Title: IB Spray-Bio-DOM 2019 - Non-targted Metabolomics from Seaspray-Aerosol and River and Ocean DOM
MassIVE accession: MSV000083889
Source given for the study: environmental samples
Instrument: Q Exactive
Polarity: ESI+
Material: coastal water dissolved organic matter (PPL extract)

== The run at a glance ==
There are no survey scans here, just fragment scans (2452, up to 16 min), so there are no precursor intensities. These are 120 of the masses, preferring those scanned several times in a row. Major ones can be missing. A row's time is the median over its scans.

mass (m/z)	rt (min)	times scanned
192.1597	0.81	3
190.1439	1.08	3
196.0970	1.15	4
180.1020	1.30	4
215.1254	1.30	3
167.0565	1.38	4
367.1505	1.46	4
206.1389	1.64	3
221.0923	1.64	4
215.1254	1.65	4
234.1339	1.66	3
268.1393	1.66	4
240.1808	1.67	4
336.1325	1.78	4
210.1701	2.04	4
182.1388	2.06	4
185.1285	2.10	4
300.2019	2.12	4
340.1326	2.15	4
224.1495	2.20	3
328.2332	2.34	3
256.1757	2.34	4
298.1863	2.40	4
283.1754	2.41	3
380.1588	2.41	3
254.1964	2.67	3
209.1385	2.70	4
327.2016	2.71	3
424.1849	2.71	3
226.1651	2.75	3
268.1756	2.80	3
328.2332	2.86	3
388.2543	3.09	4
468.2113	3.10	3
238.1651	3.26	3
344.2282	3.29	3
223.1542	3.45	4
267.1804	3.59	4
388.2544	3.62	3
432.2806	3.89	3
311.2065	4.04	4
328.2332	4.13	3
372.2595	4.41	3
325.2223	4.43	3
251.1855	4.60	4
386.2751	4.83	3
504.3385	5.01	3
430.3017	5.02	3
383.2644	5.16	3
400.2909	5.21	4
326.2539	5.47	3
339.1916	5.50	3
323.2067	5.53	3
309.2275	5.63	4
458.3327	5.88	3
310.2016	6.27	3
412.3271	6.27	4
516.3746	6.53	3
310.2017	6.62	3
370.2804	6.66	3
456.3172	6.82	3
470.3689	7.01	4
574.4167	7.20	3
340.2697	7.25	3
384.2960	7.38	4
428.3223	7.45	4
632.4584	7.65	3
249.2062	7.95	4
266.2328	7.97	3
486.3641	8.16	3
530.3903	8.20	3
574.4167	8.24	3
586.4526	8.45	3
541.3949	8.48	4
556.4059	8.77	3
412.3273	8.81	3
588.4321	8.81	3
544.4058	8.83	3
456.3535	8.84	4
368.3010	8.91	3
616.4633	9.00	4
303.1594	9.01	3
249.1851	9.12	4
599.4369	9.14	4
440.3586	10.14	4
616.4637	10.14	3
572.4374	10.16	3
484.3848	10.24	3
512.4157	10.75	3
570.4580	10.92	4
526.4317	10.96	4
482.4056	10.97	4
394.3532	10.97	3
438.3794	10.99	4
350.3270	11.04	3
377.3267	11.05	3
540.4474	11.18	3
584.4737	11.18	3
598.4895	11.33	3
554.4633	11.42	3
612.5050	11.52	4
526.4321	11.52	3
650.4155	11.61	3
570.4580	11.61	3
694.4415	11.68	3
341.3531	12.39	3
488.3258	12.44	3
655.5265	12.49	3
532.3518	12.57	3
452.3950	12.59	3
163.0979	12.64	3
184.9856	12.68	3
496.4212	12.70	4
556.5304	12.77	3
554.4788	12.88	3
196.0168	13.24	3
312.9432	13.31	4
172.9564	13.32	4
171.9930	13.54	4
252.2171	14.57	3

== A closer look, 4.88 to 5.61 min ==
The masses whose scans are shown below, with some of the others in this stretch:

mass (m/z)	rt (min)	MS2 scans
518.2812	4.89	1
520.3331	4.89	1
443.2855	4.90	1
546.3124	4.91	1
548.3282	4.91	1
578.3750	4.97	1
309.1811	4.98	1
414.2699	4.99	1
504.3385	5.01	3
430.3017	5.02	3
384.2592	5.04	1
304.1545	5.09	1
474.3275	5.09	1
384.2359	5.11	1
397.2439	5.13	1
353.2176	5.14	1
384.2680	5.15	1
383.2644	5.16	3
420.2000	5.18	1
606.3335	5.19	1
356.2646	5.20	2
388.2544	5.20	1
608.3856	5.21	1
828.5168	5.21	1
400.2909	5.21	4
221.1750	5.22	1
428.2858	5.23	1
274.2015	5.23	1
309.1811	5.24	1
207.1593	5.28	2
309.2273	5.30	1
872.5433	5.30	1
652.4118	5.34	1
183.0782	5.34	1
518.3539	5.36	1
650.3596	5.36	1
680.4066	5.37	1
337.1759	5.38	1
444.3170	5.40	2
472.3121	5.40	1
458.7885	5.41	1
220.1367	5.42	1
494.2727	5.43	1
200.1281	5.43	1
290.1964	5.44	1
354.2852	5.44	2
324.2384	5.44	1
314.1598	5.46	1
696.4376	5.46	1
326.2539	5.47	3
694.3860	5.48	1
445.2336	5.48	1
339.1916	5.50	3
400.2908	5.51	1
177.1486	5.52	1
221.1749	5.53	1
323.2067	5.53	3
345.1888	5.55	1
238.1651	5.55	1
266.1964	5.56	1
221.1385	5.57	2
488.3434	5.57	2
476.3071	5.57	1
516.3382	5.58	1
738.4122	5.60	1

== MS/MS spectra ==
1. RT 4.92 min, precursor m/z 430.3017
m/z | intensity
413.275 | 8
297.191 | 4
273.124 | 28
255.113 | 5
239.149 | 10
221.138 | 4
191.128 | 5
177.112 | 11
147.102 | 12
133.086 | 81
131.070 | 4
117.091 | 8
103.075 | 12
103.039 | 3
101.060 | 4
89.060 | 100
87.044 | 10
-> C19H44NO9+; most likely C19H40O9 as [M+NH4]+. No structure assigned. Estimated probability 0.96.
Peak assignments: 87.044: C4H7O2+; 89.060: C4H9O2+; 103.075: C5H11O2+; 117.091: C6H13O2+; 147.102: C7H15O3+; 177.112: C8H17O4+; 191.128: C9H19O4+; 239.149: C10H23O6+; 297.191: C13H29O7+; 413.275: C19H41O9+

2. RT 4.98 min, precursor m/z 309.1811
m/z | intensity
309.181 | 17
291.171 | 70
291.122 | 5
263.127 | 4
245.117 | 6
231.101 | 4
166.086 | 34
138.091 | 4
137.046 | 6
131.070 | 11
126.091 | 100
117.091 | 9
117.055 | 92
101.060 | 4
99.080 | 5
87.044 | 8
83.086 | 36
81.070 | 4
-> Ion formula C16H25N2O4+; adduct and structure open. Estimated probability 0.95.
Peak assignments: 81.070: C6H9+; 83.086: C6H11+; 87.044: C4H7O2+; 99.080: C6H11O+; 101.060: C5H9O2+; 117.055: C5H9O3+; 117.091: C6H13O2+; 126.091: C7H12NO+; 131.070: C6H11O3+; 138.091: C8H12NO+; 166.086: C9H12NO2+; 231.101: C14H15O3+; 245.117: C15H17O3+; 263.127: C15H19O4+; 291.171: C16H23N2O3+; 309.181: C16H25N2O4+ (precursor)

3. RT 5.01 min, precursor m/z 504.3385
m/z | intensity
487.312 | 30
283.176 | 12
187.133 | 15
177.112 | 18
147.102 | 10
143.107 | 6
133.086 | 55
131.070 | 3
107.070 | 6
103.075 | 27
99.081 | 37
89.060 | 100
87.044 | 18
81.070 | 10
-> C22H50NO11+; most likely C22H46O11 as [M+NH4]+. No structure assigned. Estimated probability 0.98.
Peak assignments: 81.070: C6H9+; 87.044: C4H7O2+; 89.060: C4H9O2+; 99.081: C6H11O+; 103.075: C5H11O2+; 107.070: C4H11O3+; 143.107: C8H15O2+; 147.102: C7H15O3+; 177.112: C8H17O4+; 187.133: C10H19O3+; 283.176: C12H27O7+; 487.312: C22H47O11+

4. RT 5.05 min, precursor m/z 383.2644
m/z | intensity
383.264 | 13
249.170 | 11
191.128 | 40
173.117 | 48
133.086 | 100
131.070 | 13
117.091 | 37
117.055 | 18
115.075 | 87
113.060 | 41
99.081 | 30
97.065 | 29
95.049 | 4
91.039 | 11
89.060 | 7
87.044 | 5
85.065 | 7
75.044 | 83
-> C18H39O8+; most likely C18H38O8 as [M+H]+. No structure assigned. Estimated probability 0.94.
Peak assignments: 75.044: C3H7O2+; 85.065: C5H9O+; 87.044: C4H7O2+; 89.060: C4H9O2+; 91.039: C3H7O3+; 95.049: C6H7O+; 97.065: C6H9O+; 99.081: C6H11O+; 113.060: C6H9O2+; 115.075: C6H11O2+; 117.055: C5H9O3+; 117.091: C6H13O2+; 131.070: C6H11O3+; 173.117: C9H17O3+; 191.128: C9H19O4+; 249.170: C12H25O5+; 383.264: C18H39O8+ (precursor)

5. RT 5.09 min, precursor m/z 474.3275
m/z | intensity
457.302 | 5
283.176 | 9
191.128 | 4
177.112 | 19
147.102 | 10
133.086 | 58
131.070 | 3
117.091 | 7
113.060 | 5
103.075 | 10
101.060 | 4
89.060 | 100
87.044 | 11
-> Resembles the [M+NH4]+ spectrum of undecaethylene glycol (OCCOCCOCCOCCOCCOCCOCCOCCOCCOCCOCCO, m/z 520.3328); the precursor differs by -CH2O2. 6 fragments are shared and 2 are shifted. That gives C21H44O10 ([M+NH4]+). The formula is firmer than the structure.
Peak assignments: 87.044: C4H7O2+; 89.060: C4H9O2+; 131.070: C6H11O3+; 177.112: C8H17O4+; 457.302: C21H45O10+

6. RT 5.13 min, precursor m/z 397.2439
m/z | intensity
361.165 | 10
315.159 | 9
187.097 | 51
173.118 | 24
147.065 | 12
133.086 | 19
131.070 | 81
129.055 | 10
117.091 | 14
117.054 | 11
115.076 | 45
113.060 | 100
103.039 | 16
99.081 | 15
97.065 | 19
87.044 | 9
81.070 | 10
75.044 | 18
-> Best ion formula, uncertain: C18H37O9+. Another ion of the same compound would help confirm this. Estimated probability 0.50.
Peak assignments: 75.044: C3H7O2+; 81.070: C6H9+; 87.044: C4H7O2+; 97.065: C6H9O+; 99.081: C6H11O+; 103.039: C4H7O3+; 113.060: C6H9O2+; 115.076: C6H11O2+; 117.054: C5H9O3+; 117.091: C6H13O2+; 129.055: C6H9O3+; 131.070: C6H11O3+; 147.065: C6H11O4+; 173.118: C9H17O3+; 187.097: C9H15O4+

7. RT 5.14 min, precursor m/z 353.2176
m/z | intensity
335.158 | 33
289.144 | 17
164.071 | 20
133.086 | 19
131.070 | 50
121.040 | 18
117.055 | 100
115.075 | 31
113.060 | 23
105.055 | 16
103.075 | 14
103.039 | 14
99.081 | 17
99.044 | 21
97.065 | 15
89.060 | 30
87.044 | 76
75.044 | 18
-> Small ions: 131.070 C6H11O3+, 117.055 C5H9O3+, 115.075 C6H11O2+, 113.060 C6H9O2+, 105.055 C4H9O3+, 103.075 C5H11O2+, 103.039 C4H7O3+, 99.081 C6H11O+, 99.044 C5H7O2+, 97.065 C6H9O+, 89.060 C4H9O2+, 87.044 C4H7O2+, 75.044 C3H7O2+. Commonly read as 89.060 (polyethylene glycol unit), though other structures fit.

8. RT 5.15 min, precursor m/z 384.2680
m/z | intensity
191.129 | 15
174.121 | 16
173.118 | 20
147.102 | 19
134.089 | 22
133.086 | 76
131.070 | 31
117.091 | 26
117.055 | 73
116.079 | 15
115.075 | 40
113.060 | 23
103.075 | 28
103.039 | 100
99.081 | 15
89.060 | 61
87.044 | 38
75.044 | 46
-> Best ion formula, uncertain: C18H39O8+. What was isolated is the M+1 isotope of that ion. Estimated probability 0.73.

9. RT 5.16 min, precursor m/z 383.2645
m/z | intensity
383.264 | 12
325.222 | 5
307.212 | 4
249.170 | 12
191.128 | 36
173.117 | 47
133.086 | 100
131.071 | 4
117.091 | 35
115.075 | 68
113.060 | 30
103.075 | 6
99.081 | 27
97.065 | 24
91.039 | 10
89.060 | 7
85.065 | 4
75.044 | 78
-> C18H39O8+; most likely C18H38O8 as [M+H]+. No structure assigned. Estimated probability 0.95. Likely class: Organooxygen compounds.
Peak assignments: 75.044: C3H7O2+; 85.065: C5H9O+; 89.060: C4H9O2+; 91.039: C3H7O3+; 97.065: C6H9O+; 99.081: C6H11O+; 103.075: C5H11O2+; 113.060: C6H9O2+; 115.075: C6H11O2+; 117.091: C6H13O2+; 131.071: C6H11O3+; 173.117: C9H17O3+; 191.128: C9H19O4+; 249.170: C12H25O5+; 307.212: C15H31O6+; 325.222: C15H33O7+; 383.264: C18H39O8+ (precursor)

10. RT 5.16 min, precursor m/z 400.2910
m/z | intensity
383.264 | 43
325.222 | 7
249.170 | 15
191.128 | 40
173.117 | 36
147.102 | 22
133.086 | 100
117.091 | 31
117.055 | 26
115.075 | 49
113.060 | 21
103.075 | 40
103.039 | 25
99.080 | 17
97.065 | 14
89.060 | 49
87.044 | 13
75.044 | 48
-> Appears at about the same time as scan 4, and the two masses fit one molecule, C18H38O8, as [M+H]+ there and [M+NH4]+ here. The ion is then C18H42NO8+.
Peak assignments: 75.044: C3H7O2+; 87.044: C4H7O2+; 89.060: C4H9O2+; 97.065: C6H9O+; 99.080: C6H11O+; 103.039: C4H7O3+; 103.075: C5H11O2+; 113.060: C6H9O2+; 115.075: C6H11O2+; 117.055: C5H9O3+; 117.091: C6H13O2+; 147.102: C7H15O3+; 173.117: C9H17O3+; 191.128: C9H19O4+; 325.222: C15H33O7+; 383.264: C18H39O8+

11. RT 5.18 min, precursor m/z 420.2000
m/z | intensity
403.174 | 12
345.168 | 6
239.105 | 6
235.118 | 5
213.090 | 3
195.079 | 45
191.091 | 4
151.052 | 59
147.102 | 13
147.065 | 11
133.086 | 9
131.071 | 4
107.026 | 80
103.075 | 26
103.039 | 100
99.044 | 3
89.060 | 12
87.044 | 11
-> Losses from the precursor: NH3 to 403.174. Small ions: 147.102 C7H15O3+, 147.065 C6H11O4+, 103.075 C5H11O2+, 103.039 C4H7O3+, 89.060 C4H9O2+, 87.044 C4H7O2+.

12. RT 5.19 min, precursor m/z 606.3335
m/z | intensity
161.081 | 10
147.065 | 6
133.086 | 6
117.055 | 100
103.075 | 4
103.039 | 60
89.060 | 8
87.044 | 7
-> Likely COC(=O)COCCOCCOCCOCCOCCOCCOCCOCCOCCOCCOCC(=O)O (C25H48O15, [M+NH4]+). Estimated probability 0.71.
Peak assignments: 87.044: C4H7O2+; 89.060: C4H9O2+; 103.039: C4H7O3+; 103.075: C5H11O2+; 117.055: C5H9O3+; 147.065: C6H11O4+; 161.081: C7H13O4+
Candidates for C25H48O15 [M+NH4]+, with the chance of each: 0.71 COC(=O)COCCOCCOCCOCCOCCOCCOCCOCCOCCOCCOCC(=O)O; 0.29 other

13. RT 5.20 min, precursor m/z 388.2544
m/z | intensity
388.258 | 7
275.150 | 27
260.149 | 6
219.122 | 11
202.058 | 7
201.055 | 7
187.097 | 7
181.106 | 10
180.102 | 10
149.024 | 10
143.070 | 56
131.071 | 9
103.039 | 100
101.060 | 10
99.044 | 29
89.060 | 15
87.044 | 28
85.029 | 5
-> Best ion formula, uncertain: C16H38NO9+. Estimated probability 0.58.
Peak assignments: 85.029: C4H5O2+; 87.044: C4H7O2+; 89.060: C4H9O2+; 99.044: C5H7O2+; 101.060: C5H9O2+; 103.039: C4H7O3+; 131.071: C6H11O3+; 143.070: C7H11O3+; 149.024: C8H5O3+; 180.102: C10H14NO2+; 187.097: C9H15O4+; 275.150: C13H23O6+; 388.258: C16H38NO9+ (precursor)

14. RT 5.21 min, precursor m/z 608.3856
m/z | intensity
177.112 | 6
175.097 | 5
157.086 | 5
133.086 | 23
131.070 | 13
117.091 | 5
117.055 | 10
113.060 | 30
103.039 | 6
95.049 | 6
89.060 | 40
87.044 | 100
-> Likely HO-PEG13-OH, OCCOCCOCCOCCOCCOCCOCCOCCOCCOCCOCCOCCOCCO (C26H54O14, [M+NH4]+). Estimated probability 0.79.
Peak assignments: 87.044: C4H7O2+; 89.060: C4H9O2+; 95.049: C6H7O+; 103.039: C4H7O3+; 113.060: C6H9O2+; 117.055: C5H9O3+; 117.091: C6H13O2+; 131.070: C6H11O3+; 157.086: C8H13O3+; 175.097: C8H15O4+; 177.112: C8H17O4+
Candidates for C26H54O14 [M+NH4]+, with the chance of each: 0.79 HO-PEG13-OH, OCCOCCOCCOCCOCCOCCOCCOCCOCCOCCOCCOCCOCCO; 0.21 other

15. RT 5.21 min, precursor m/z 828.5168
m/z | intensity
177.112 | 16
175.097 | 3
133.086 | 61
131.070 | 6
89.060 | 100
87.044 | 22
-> Likely OCCOCCOCCOCCOCCOCCOCCOCCOCCOCCOCCOCCOCCOCCOCCOCCOCCOCCO (C36H74O19, [M+NH4]+). Estimated probability 0.70.
Peak assignments: 87.044: C4H7O2+; 89.060: C4H9O2+; 131.070: C6H11O3+; 177.112: C8H17O4+
Candidates for C36H74O19 [M+NH4]+, with the chance of each: 0.70 OCCOCCOCCOCCOCCOCCOCCOCCOCCOCCOCCOCCOCCOCCOCCOCCOCCOCCO; 0.30 other

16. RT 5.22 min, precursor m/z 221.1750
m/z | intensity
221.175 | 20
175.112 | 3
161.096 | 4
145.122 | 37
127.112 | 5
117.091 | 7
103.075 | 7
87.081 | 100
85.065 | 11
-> C11H25O4+; most likely C11H24O4 as [M+H]+. No structure assigned. Estimated probability 0.98.
Peak assignments: 85.065: C5H9O+; 87.081: C5H11O+; 103.075: C5H11O2+; 117.091: C6H13O2+; 127.112: C8H15O+; 145.122: C8H17O2+; 221.175: C11H25O4+ (precursor)

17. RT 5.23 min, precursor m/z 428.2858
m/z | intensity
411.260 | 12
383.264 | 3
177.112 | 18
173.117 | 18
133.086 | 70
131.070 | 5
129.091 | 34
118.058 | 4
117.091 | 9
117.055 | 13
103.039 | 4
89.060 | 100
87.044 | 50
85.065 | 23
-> [M+NH4]+ of C19H38O9; a weak lead is C=CCOCCOCCOCCOCCOCCOCCOCCOCCO or something close to it. Estimated probability 0.51.
Peak assignments: 85.065: C5H9O+; 87.044: C4H7O2+; 89.060: C4H9O2+; 103.039: C4H7O3+; 117.055: C5H9O3+; 117.091: C6H13O2+; 129.091: C7H13O2+; 131.070: C6H11O3+; 173.117: C9H17O3+; 177.112: C8H17O4+; 411.260: C19H39O9+
Candidates for C19H38O9 [M+NH4]+, with the chance of each: 0.49 C=CCOCCOCCOCCOCCOCCOCCOCCOCCO; 0.05 C=C(C)OCCOCCOCCOCCOCCOCCOCCOCCO; 0.46 other

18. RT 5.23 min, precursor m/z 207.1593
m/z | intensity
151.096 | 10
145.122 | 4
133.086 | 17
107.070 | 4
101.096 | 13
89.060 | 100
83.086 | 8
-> Ion formula C10H23O4+; adduct and structure open. Estimated probability 1.00.
Peak assignments: 83.086: C6H11+; 89.060: C4H9O2+; 101.096: C6H13O+; 151.096: C6H15O4+

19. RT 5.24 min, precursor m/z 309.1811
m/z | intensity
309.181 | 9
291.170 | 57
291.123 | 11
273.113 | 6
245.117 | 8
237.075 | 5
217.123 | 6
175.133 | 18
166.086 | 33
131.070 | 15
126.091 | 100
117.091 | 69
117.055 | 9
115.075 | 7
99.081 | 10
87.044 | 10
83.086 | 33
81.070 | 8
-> Ion formula C16H25N2O4+; adduct and structure open. Estimated probability 0.95.
Peak assignments: 81.070: C6H9+; 83.086: C6H11+; 87.044: C4H7O2+; 99.081: C6H11O+; 115.075: C6H11O2+; 117.055: C5H9O3+; 117.091: C6H13O2+; 126.091: C7H12NO+; 131.070: C6H11O3+; 166.086: C9H12NO2+; 175.133: C9H19O3+; 217.123: C14H17O2+; 245.117: C15H17O3+; 291.170: C16H23N2O3+; 309.181: C16H25N2O4+ (precursor)

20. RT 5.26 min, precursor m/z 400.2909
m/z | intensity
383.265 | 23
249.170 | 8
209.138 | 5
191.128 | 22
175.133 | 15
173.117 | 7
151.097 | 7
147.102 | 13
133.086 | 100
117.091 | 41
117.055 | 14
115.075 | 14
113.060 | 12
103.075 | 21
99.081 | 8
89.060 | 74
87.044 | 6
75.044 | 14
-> This mass peaks at the same time as that of scan 4, and the two masses fit one molecule, C18H38O8, as [M+H]+ there and [M+NH4]+ here. The ion is then C18H42NO8+.
Peak assignments: 75.044: C3H7O2+; 87.044: C4H7O2+; 89.060: C4H9O2+; 99.081: C6H11O+; 103.075: C5H11O2+; 113.060: C6H9O2+; 115.075: C6H11O2+; 117.055: C5H9O3+; 117.091: C6H13O2+; 147.102: C7H15O3+; 151.097: C6H15O4+; 173.117: C9H17O3+; 175.133: C9H19O3+; 191.128: C9H19O4+; 209.138: C9H21O5+; 383.265: C18H39O8+

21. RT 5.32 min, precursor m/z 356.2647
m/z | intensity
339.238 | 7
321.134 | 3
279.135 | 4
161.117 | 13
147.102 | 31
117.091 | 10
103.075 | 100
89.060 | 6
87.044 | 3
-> C16H38NO7+; most likely C16H34O7 as [M+NH4]+. No structure assigned. Estimated probability 0.98. Likely class: Organooxygen compounds.
Peak assignments: 89.060: C4H9O2+; 103.075: C5H11O2+; 117.091: C6H13O2+; 147.102: C7H15O3+; 161.117: C8H17O3+; 339.238: C16H35O7+

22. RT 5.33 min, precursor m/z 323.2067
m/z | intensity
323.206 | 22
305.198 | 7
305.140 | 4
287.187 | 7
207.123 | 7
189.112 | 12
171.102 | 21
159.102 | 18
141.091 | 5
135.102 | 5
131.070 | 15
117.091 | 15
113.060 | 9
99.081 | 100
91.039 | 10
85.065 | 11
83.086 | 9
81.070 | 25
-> C15H31O7+; most likely C15H30O7 as [M+H]+. No structure assigned. Estimated probability 0.83.
Peak assignments: 81.070: C6H9+; 83.086: C6H11+; 85.065: C5H9O+; 91.039: C3H7O3+; 99.081: C6H11O+; 113.060: C6H9O2+; 117.091: C6H13O2+; 131.070: C6H11O3+; 135.102: C6H15O3+; 141.091: C8H13O2+; 159.102: C8H15O3+; 171.102: C9H15O3+; 189.112: C9H17O4+; 207.123: C9H19O5+; 323.206: C15H31O7+ (precursor)

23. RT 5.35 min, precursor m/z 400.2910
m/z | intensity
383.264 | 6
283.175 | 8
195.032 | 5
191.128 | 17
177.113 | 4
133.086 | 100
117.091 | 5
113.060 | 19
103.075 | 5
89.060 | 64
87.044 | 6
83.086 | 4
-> This mass peaks at the same time as that of scan 4, and together they fit one molecule, C18H38O8, as [M+H]+ there and [M+NH4]+ here. So this ion is probably C18H42NO8+.
Peak assignments: 87.044: C4H7O2+; 89.060: C4H9O2+; 103.075: C5H11O2+; 113.060: C6H9O2+; 117.091: C6H13O2+; 191.128: C9H19O4+; 283.175: C12H27O7+; 383.264: C18H39O8+

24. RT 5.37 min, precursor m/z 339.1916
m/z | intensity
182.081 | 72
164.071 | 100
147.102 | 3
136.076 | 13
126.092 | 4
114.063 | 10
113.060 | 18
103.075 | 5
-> Best formula C17H26N2O5 as [M+H]+; not identified further.
Peak assignments: 103.075: C5H11O2+; 113.060: C6H9O2+; 136.076: C8H10NO+; 164.071: C9H10NO2+; 182.081: C9H12NO3+

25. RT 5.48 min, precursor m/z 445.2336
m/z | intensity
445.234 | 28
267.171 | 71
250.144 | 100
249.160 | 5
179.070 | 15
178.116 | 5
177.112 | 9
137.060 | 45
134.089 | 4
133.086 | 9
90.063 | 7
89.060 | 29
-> C24H33N2O6+; most likely C24H32N2O6 as [M+H]+. No structure assigned. Estimated probability 0.96.
Peak assignments: 137.060: C8H9O2+; 179.070: C10H11O3+; 249.160: C14H21N2O2+; 250.144: C14H20NO3+; 267.171: C14H23N2O3+; 445.234: C24H33N2O6+ (precursor)
Candidates for C24H32N2O6 [M+H]+, with the chance of each: 0.50 JBIR-94, COc1cc(CCC(=O)NCCCCNC(=O)CCc2ccc(O)c(OC)c2)ccc1O; 0.05 COc1ccc(CCC(=O)NCCCCNC(=O)CCc2ccc(OC)c(O)c2)cc1O (in silico); 0.45 other

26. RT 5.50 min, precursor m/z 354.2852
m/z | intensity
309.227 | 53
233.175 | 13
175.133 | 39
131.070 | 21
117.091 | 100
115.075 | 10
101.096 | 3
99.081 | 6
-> C17H40NO6+; most likely C17H36O6 as [M+NH4]+. No structure assigned. Estimated probability 0.97. Likely class: Organooxygen compounds.
Peak assignments: 99.081: C6H11O+; 115.075: C6H11O2+; 117.091: C6H13O2+; 131.070: C6H11O3+; 175.133: C9H19O3+; 309.227: C15H33O6+
Candidates for C17H36O6 [M+NH4]+, with the chance of each: 0.43 CCOCC(C)OCC(C)OCC(C)OCC(C)OCC(C)O; 0.11 CCOC(C)COC(C)COC(C)COC(C)COC(C)CO; 0.03 CCOCCCOCCCOCCCOCCCOCCCO (in silico); 0.43 other

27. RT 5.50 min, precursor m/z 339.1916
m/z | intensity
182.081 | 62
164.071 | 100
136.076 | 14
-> Best formula C17H26N2O5 as [M+H]+; not identified further.
Peak assignments: 136.076: C8H10NO+; 164.071: C9H10NO2+; 182.081: C9H12NO3+

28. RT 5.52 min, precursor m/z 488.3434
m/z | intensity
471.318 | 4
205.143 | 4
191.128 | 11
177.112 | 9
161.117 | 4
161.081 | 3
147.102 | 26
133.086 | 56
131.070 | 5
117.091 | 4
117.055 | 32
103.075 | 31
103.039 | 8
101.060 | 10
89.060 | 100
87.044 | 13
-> C22H50NO10+; most likely C22H46O10 as [M+NH4]+. No structure assigned. Estimated probability 0.99. Likely class: Organooxygen compounds.
Peak assignments: 87.044: C4H7O2+; 89.060: C4H9O2+; 101.060: C5H9O2+; 103.039: C4H7O3+; 103.075: C5H11O2+; 117.055: C5H9O3+; 131.070: C6H11O3+; 147.102: C7H15O3+; 161.117: C8H17O3+; 177.112: C8H17O4+; 191.128: C9H19O4+; 205.143: C10H21O4+

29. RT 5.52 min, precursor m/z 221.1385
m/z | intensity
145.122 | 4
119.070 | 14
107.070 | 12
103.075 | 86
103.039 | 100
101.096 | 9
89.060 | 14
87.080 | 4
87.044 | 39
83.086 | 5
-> Ion formula C10H21O5+; adduct and structure open. Estimated probability 0.99.
Peak assignments: 83.086: C6H11+; 87.044: C4H7O2+; 87.080: C5H11O+; 89.060: C4H9O2+; 101.096: C6H13O+; 103.039: C4H7O3+; 103.075: C5H11O2+; 107.070: C4H11O3+; 119.070: C5H11O3+

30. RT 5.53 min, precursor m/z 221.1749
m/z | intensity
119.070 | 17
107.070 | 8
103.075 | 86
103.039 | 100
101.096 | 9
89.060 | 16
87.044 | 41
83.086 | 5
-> C11H25O4+; most likely C11H24O4 as [M+H]+. No structure assigned. Estimated probability 0.99.
Peak assignments: 83.086: C6H11+; 87.044: C4H7O2+; 89.060: C4H9O2+; 101.096: C6H13O+; 103.039: C4H7O3+; 103.075: C5H11O2+; 107.070: C4H11O3+; 119.070: C5H11O3+

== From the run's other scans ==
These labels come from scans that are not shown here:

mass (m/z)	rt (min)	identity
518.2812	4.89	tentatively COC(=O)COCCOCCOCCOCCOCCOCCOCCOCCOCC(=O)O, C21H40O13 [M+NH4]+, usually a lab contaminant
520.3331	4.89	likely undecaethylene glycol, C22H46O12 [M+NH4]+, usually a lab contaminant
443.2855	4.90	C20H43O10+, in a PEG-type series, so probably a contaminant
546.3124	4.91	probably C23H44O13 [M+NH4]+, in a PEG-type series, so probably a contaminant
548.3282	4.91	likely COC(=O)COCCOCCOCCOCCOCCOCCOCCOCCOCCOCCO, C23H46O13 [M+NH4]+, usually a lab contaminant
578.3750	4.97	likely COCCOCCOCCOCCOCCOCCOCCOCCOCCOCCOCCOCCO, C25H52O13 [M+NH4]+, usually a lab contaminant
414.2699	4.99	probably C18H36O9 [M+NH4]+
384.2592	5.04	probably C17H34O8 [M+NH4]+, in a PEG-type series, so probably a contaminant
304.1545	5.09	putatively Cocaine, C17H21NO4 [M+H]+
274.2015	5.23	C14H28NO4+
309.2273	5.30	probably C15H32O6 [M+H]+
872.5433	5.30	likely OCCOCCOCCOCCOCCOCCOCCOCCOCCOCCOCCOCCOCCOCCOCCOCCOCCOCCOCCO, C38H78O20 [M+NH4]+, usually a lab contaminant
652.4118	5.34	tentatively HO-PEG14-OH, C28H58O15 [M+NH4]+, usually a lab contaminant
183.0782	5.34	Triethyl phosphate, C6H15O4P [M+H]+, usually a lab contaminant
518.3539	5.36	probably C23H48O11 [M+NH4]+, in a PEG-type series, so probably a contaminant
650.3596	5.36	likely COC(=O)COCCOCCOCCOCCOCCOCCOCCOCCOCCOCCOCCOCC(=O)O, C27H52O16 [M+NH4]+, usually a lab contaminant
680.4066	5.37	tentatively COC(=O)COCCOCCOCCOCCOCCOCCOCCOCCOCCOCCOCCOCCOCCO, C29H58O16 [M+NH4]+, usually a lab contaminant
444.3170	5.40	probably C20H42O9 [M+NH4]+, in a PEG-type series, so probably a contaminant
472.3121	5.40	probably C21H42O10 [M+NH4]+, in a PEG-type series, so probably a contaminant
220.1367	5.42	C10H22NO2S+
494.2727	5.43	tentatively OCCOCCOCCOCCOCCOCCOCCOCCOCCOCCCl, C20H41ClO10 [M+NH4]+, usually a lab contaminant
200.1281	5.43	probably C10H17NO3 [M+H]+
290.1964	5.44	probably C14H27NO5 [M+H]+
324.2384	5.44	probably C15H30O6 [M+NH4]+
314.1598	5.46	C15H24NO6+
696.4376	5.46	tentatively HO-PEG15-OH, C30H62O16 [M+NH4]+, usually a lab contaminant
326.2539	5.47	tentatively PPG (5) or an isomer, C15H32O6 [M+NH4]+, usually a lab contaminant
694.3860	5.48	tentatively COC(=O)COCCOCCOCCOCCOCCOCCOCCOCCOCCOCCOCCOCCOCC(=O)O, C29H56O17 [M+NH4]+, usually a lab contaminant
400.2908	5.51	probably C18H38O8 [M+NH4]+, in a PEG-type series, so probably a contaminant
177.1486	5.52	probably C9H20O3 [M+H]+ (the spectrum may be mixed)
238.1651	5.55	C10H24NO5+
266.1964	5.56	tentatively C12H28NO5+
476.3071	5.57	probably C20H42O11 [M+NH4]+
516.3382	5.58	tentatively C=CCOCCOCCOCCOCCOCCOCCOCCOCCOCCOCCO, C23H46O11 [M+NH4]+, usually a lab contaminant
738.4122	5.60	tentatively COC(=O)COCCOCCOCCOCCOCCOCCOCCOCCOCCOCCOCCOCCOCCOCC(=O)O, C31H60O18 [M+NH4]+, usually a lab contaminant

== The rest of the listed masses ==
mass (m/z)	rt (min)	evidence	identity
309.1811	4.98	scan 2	C16H25N2O4+
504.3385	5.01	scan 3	probably C22H46O11 [M+NH4]+, in a PEG-type series, so probably a contaminant
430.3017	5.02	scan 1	probably C19H40O9 [M+NH4]+, in a PEG-type series, so probably a contaminant
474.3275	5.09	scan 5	probably C21H44O10 [M+NH4]+, in a PEG-type series, so probably a contaminant
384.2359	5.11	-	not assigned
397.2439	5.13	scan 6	tentatively C18H37O9+
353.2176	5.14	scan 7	not assigned
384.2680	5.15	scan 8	perhaps an isotope peak of C18H39O8+
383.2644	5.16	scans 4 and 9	probably C18H38O8 [M+H]+
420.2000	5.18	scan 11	not assigned
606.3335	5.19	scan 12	likely COC(=O)COCCOCCOCCOCCOCCOCCOCCOCCOCCOCCOCC(=O)O, C25H48O15 [M+NH4]+, usually a lab contaminant
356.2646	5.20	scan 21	probably C16H34O7 [M+NH4]+, in a PEG-type series, so probably a contaminant
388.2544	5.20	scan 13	tentatively C16H38NO9+
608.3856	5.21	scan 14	likely HO-PEG13-OH, C26H54O14 [M+NH4]+, usually a lab contaminant
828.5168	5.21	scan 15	likely OCCOCCOCCOCCOCCOCCOCCOCCOCCOCCOCCOCCOCCOCCOCCOCCOCCOCCO, C36H74O19 [M+NH4]+, usually a lab contaminant
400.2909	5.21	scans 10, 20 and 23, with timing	probably [M+NH4]+ of the molecule that gives 383.2644 (C18H38O8)
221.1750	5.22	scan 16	probably C11H24O4 [M+H]+
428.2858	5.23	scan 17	tentatively C=CCOCCOCCOCCOCCOCCOCCOCCOCCO or an isomer, C19H38O9 [M+NH4]+, usually a lab contaminant
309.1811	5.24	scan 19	C16H25N2O4+
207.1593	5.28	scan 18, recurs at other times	C10H23O4+ (perhaps background, or a peak's tail)
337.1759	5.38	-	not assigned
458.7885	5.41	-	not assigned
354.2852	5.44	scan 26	probably C17H36O6 [M+NH4]+
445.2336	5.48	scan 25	probably C24H32N2O6 [M+H]+
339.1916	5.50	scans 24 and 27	probably C17H26N2O5 [M+H]+
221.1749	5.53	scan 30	probably C11H24O4 [M+H]+
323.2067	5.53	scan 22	probably C15H30O7 [M+H]+
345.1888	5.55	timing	probably [M+Na]+ of the molecule that gives 323.2067 (C15H30O7)
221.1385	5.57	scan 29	C10H21O5+
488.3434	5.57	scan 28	probably C22H46O10 [M+NH4]+, in a PEG-type series, so probably a contaminant

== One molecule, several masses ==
- At 5.16 min, 2 masses probably come from one molecule, C18H38O8: 383.2644 [M+H]+ and 400.2909 [M+NH4]+.
- At 5.53 min, 2 masses probably come from one molecule, C15H30O7: 323.2067 [M+H]+ and 345.1888 [M+Na]+.